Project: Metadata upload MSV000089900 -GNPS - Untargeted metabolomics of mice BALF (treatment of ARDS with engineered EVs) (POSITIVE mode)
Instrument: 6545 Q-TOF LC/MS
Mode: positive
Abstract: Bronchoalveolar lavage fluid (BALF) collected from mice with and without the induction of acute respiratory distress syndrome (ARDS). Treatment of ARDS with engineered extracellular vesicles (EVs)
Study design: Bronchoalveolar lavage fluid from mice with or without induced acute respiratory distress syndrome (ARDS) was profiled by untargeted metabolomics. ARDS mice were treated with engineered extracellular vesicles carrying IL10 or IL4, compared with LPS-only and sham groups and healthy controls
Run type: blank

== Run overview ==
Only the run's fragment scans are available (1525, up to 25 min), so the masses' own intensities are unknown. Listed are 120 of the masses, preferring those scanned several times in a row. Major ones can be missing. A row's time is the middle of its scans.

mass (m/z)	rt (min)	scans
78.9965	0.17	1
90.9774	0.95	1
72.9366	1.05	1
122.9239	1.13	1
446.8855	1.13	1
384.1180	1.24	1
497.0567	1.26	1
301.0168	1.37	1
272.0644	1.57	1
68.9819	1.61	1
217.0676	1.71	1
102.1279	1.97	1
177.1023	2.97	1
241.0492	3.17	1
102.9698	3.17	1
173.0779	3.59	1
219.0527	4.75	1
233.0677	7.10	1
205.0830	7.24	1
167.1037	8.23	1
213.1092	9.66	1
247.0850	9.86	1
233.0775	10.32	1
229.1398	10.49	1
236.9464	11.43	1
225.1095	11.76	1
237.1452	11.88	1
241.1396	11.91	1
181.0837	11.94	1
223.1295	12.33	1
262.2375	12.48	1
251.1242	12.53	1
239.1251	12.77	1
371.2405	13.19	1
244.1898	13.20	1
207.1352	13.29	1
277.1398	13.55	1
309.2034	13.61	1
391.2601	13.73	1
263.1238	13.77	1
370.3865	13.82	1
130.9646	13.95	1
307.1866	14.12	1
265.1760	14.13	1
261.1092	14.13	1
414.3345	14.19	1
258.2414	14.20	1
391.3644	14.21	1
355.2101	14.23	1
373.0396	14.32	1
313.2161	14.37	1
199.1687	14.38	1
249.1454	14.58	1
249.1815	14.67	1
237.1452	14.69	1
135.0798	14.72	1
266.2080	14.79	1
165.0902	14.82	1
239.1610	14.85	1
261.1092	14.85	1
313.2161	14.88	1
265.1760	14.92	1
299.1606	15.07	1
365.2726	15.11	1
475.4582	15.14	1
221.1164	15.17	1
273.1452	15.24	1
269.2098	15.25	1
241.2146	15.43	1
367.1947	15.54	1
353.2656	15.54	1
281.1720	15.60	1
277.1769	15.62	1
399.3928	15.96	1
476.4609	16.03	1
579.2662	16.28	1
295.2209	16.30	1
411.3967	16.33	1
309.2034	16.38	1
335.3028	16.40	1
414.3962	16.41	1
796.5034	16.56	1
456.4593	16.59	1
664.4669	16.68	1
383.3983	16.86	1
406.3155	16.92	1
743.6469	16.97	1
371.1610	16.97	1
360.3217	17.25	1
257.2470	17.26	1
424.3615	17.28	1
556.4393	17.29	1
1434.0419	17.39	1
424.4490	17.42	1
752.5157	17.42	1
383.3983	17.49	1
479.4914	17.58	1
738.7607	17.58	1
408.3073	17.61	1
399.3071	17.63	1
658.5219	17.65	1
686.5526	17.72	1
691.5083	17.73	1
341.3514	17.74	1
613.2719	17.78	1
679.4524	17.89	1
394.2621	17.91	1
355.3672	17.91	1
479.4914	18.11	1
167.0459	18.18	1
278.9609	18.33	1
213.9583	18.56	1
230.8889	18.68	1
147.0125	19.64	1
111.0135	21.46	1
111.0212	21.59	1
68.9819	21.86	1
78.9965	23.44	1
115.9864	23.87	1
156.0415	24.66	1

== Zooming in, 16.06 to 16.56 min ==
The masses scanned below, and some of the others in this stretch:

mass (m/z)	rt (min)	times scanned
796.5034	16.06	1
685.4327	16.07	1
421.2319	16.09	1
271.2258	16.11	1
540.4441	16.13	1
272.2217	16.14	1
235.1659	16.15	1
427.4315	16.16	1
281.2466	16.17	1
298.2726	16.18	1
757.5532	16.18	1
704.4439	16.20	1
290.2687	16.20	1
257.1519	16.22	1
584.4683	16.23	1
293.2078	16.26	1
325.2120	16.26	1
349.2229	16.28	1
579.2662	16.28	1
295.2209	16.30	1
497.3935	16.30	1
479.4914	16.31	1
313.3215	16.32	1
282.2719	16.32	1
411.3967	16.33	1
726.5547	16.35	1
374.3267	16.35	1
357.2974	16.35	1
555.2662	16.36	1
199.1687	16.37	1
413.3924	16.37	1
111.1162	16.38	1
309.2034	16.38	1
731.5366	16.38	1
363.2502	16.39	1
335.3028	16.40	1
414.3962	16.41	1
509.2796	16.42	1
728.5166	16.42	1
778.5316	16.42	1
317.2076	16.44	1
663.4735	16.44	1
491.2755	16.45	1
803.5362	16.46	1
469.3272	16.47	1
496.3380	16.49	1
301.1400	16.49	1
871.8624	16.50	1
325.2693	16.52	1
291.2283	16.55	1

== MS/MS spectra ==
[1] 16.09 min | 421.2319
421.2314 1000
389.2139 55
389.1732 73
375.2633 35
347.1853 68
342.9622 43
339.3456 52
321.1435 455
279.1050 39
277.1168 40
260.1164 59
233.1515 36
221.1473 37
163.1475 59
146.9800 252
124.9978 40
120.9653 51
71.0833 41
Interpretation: [M+Na]+ of C18H39O7P; best candidate, uncertain: Tri(butoxyethyl)phosphate, CCCCOCCOP(=O)(OCCOCCCC)OCCOCCCC. Estimated probability 0.58.
Peak assignments: 146.9800 C2H5NaO4P+; 233.1515 C15H21O2+; 277.1168 C10H23NaO5P+ (loss of C8H16O2); 321.1435 C12H27NaO6P+ (loss of C6H12O); 421.2314 C18H39NaO7P+ precursor
Structure candidates for C18H39O7P [M+Na]+, most likely first: Tri(butoxyethyl)phosphate, CCCCOCCOP(=O)(OCCOCCCC)OCCOCCCC (0.62); none of these (0.38)

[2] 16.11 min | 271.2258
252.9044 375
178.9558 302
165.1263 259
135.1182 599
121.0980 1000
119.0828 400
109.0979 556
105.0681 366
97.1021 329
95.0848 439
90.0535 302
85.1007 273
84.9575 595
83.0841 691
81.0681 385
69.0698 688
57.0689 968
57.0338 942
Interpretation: C16H31O3+; most likely C16H30O3 as [M+H]+. No structure assigned. A better scan would help confirm this. Estimated probability 0.78.
Peak assignments: 57.0338 C3H5O+; 57.0689 C4H9+; 69.0698 C5H9+; 81.0681 C6H9+ (loss of C10H22O3); 83.0841 C6H11+ (loss of C10H20O3); 85.1007 C6H13+ (loss of C10H18O3); 95.0848 C7H11+ (loss of C9H20O3); 97.1021 C7H13+ (loss of C9H18O3); 105.0681 C8H9+; 135.1182 C10H15+

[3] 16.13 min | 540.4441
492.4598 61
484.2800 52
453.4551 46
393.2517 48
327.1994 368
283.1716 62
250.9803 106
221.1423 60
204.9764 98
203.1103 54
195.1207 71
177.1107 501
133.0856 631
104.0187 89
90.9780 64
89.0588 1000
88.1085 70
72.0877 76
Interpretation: [M+NH4]+ of C28H58O8; a weak lead is CCCCCCCCCCCCCCOCCOCCOCCOCCOCCOCCOCCO or something close to it. Estimated probability 0.55. Likely class: Organooxygen compounds.
Peak assignments: 195.1207 C8H19O5+; 327.1994 C14H31O8+

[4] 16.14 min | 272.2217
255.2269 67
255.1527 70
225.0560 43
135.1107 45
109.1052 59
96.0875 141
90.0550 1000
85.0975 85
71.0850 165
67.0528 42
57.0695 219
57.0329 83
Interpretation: C15H30NO3+; most likely C15H29NO3 as [M+H]+. No structure assigned. Estimated probability 0.91. Likely class: Carboxylic acids and derivatives. A better scan would help confirm this.
Peak assignments: 57.0329 C3H5O+; 57.0695 C4H9+; 67.0528 C5H7+; 71.0850 C5H11+; 90.0550 C3H8NO2+ (loss of C12H22O)
Structure candidates for C15H29NO3 [M+H]+, most likely first: 2-(dodecanoylamino)propanoic acid, CCCCCCCCCCCC(=O)NC(C)C(=O)O (0.16); N-Dodecanoyl-N-methylglycine, CCCCCCCCCCCC(=O)N(C)CC(=O)O (0.09); none of these (0.75)

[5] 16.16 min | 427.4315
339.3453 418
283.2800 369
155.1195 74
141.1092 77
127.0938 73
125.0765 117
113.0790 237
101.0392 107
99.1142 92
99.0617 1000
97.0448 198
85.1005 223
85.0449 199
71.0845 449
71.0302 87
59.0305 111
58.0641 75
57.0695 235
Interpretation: No annotation.

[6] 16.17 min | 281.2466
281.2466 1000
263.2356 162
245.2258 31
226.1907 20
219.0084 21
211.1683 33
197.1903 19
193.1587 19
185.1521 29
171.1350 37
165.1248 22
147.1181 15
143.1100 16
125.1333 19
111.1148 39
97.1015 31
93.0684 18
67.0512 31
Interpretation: C18H33O2+; most likely C18H32O2 as [M+H]+. No structure assigned. Estimated probability 0.79.
Peak assignments: 93.0684 C7H9+ (loss of C11H24O2); 97.1015 C7H13+ (loss of C11H20O2); 125.1333 C9H17+ (loss of C9H16O2); 147.1181 C11H15+; 185.1521 C11H21O2+ (loss of C7H12); 193.1587 C13H21O+ (loss of C5H12O); 197.1903 C13H25O+ (loss of C5H8O); 211.1683 C13H23O2+ (loss of C5H10); 245.2258 C18H29+ (loss of 2 H2O); 263.2356 C18H31O+ (loss of H2O); 281.2466 C18H33O2+ precursor

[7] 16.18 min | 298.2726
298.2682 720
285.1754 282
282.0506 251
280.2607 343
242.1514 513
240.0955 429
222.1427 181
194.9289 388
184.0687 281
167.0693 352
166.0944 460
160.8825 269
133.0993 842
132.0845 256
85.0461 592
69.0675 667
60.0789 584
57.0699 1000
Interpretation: Precursor loses H2O to 280.2607.

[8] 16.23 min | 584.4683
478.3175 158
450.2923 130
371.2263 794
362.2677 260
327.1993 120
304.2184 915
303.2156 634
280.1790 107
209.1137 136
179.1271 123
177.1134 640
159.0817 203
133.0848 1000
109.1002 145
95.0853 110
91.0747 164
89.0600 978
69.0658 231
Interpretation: Not annotated.

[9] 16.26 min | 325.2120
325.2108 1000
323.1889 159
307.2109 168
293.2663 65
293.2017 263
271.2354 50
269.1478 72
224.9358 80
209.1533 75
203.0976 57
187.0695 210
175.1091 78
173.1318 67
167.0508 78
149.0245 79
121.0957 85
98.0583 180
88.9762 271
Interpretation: Precursor loses C4H8 to 269.1478.

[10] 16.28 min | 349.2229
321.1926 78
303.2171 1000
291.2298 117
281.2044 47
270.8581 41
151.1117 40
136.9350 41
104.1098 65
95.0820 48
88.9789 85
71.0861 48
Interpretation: Precursor loses CH2O2 to 303.2171. Candidate ion formulas, none certain: C18H29N4O3+ 0.13.

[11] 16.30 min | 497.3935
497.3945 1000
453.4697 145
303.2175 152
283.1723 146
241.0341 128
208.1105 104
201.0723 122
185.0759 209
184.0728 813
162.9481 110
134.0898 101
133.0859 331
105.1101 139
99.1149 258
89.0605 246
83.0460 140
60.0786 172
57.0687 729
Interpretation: Unknown.

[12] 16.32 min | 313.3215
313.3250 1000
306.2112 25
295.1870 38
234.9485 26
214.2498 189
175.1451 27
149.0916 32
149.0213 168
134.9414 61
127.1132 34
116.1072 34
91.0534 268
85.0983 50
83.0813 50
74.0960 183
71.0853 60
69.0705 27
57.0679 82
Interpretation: Composition C19H41N2O+; not identified further. A better scan would help confirm this.

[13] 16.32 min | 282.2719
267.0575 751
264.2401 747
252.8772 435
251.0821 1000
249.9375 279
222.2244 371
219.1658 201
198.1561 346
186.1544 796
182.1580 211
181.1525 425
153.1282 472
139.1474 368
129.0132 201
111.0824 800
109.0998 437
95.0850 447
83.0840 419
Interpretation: No annotation.

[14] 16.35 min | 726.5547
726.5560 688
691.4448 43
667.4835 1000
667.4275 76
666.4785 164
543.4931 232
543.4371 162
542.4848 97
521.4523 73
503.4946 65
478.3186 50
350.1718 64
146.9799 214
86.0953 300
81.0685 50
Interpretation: Precursor loses C3H9N to 667.4835.

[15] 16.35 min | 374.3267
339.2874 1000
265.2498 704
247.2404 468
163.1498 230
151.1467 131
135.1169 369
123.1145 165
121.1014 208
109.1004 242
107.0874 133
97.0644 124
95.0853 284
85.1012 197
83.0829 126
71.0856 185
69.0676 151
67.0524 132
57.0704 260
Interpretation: C21H44NO4+; most likely C21H40O4 as [M+NH4]+. No structure assigned. Estimated probability 0.95.
Peak assignments: 57.0704 C4H9+; 67.0524 C5H7+; 71.0856 C5H11+; 85.1012 C6H13+; 95.0853 C7H11+; 97.0644 C6H9O+; 107.0874 C8H11+; 109.1004 C8H13+; 121.1014 C9H13+; 135.1169 C10H15+; 151.1467 C11H19+; 163.1498 C12H19+; 247.2404 C18H31+; 265.2498 C18H33O+; 339.2874 C21H39O3+ (loss of H2O + NH3)

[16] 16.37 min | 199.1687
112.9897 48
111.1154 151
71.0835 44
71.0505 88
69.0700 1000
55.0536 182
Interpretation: Composition C12H23O2+; not identified further. Estimated probability 1.00.
Peak assignments: 55.0536 C4H7+ (loss of C8H16O2); 69.0700 C5H9+ (loss of C7H14O2); 71.0505 C4H7O+ (loss of C8H16O); 111.1154 C8H15+ (loss of C4H8O2)
Structure candidates for C12H24O3 [M+H-H2O]+, most likely first: CC(C)C(=O)OCC(C)(C)C(O)C(C)C (0.10); none of these (0.90)

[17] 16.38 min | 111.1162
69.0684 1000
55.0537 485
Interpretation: Composition C8H15+; not identified further. Possibly formed in the source. Estimated probability 1.00.
Peak assignments: 55.0537 C4H7+ (loss of C4H8); 69.0684 C5H9+ (loss of C3H6)

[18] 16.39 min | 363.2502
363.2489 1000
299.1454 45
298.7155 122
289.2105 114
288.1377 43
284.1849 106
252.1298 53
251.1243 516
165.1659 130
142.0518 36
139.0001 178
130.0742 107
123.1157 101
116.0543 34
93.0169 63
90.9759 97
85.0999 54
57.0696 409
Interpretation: Best ion formula, uncertain: C22H35O4+. A better scan would help confirm this.

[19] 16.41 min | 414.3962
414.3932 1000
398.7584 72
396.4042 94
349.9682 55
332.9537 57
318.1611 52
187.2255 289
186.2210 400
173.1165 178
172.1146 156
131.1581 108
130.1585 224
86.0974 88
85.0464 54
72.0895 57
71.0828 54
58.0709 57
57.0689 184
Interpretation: Unassigned.

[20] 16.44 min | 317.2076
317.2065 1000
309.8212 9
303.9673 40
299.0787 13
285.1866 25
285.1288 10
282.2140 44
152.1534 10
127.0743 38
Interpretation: Best ion formula, uncertain: C18H30NaO3+. Another ion of the same compound would help confirm this.

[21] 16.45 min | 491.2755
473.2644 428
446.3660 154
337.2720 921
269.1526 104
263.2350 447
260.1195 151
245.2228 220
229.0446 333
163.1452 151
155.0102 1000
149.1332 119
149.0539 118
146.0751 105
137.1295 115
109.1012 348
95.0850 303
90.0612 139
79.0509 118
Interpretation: Precursor loses H2O to 473.2644. Candidate ion formulas, none certain: C29H40NaO5+ 0.09.

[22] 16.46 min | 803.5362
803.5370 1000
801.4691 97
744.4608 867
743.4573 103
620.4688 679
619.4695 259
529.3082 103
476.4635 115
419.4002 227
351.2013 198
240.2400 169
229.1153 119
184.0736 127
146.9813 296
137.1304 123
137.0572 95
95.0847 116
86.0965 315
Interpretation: Precursor loses C3H9N to 744.4608.

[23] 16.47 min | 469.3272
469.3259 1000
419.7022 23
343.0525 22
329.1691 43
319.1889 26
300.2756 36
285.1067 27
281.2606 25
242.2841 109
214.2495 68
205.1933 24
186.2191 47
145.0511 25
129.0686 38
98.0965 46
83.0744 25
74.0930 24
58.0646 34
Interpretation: Unassigned.

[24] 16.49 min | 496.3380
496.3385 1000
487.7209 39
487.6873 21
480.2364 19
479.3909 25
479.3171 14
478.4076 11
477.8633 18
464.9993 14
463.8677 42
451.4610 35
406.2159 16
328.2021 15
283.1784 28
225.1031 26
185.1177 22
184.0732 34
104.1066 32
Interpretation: Fragments are those of a lysophosphatidylcholine. Mass fits LPC 16:0, C24H50NO7P, as [M+H]+.
Peak assignments: 104.1066 C5H14NO+; 184.0732 C5H15NO4P+; 185.1177 C10H17O3+; 479.3171 C24H48O7P+ (loss of NH3); 496.3385 C24H51NO7P+ precursor

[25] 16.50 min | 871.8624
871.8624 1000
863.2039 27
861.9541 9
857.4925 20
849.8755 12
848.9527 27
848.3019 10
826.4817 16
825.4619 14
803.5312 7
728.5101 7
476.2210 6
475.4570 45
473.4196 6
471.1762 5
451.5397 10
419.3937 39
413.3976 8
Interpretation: Best ion formula, uncertain: C54H112N4NaO2+. Another ion of the same compound would help confirm this.

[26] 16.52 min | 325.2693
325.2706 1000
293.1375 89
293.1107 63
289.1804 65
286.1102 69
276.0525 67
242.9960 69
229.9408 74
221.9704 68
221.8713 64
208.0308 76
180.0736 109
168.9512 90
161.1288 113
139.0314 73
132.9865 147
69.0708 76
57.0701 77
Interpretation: Unassigned.

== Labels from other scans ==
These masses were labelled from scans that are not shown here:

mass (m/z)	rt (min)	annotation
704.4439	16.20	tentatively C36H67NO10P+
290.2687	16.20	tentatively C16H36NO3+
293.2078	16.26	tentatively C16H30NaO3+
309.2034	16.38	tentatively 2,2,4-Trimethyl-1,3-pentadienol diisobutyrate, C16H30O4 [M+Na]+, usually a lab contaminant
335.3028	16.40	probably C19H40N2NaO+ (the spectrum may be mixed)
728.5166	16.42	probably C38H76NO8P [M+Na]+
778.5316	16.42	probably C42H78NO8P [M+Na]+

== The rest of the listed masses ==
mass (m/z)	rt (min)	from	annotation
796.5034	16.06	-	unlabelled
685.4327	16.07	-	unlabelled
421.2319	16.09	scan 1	tentatively Tri(butoxyethyl)phosphate, C18H39O7P [M+Na]+, usually a lab contaminant
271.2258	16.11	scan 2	probably C16H30O3 [M+H]+
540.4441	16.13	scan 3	tentatively CCCCCCCCCCCCCCOCCOCCOCCOCCOCCOCCOCCO or an isomer, C28H58O8 [M+NH4]+, usually a lab contaminant
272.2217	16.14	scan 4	probably C15H29NO3 [M+H]+
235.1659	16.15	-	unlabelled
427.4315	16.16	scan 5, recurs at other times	unlabelled (perhaps background, or a peak's tail)
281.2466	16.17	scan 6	probably C18H32O2 [M+H]+
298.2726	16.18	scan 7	unlabelled
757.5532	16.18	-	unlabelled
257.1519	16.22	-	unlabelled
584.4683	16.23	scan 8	unlabelled
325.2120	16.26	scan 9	unlabelled
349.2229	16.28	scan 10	unlabelled
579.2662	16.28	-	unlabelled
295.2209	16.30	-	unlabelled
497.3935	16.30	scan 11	unlabelled
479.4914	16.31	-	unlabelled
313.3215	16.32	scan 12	probably C19H41N2O+
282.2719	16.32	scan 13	unlabelled
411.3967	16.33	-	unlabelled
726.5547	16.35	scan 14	unlabelled
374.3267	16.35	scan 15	probably C21H40O4 [M+NH4]+
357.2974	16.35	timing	probably [M+H]+ of the molecule that gives 374.3267 (C21H40O4)
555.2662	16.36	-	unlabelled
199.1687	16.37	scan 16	C12H23O2+
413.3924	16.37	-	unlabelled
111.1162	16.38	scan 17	C8H15+
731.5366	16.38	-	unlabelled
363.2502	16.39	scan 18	tentatively C22H35O4+
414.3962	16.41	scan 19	unlabelled
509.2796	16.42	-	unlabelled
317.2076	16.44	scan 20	tentatively C18H30NaO3+
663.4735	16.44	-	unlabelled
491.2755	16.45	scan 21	unlabelled
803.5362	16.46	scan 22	unlabelled
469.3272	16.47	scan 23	unlabelled
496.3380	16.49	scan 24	LPC 16:0, C24H50NO7P [M+H]+
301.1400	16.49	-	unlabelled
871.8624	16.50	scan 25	tentatively C54H112N4NaO2+
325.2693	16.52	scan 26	unlabelled
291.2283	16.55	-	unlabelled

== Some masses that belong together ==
- At 16.35 min, 2 masses probably come from one molecule, C21H40O4: 374.3267 [M+NH4]+ and 357.2974 [M+H]+.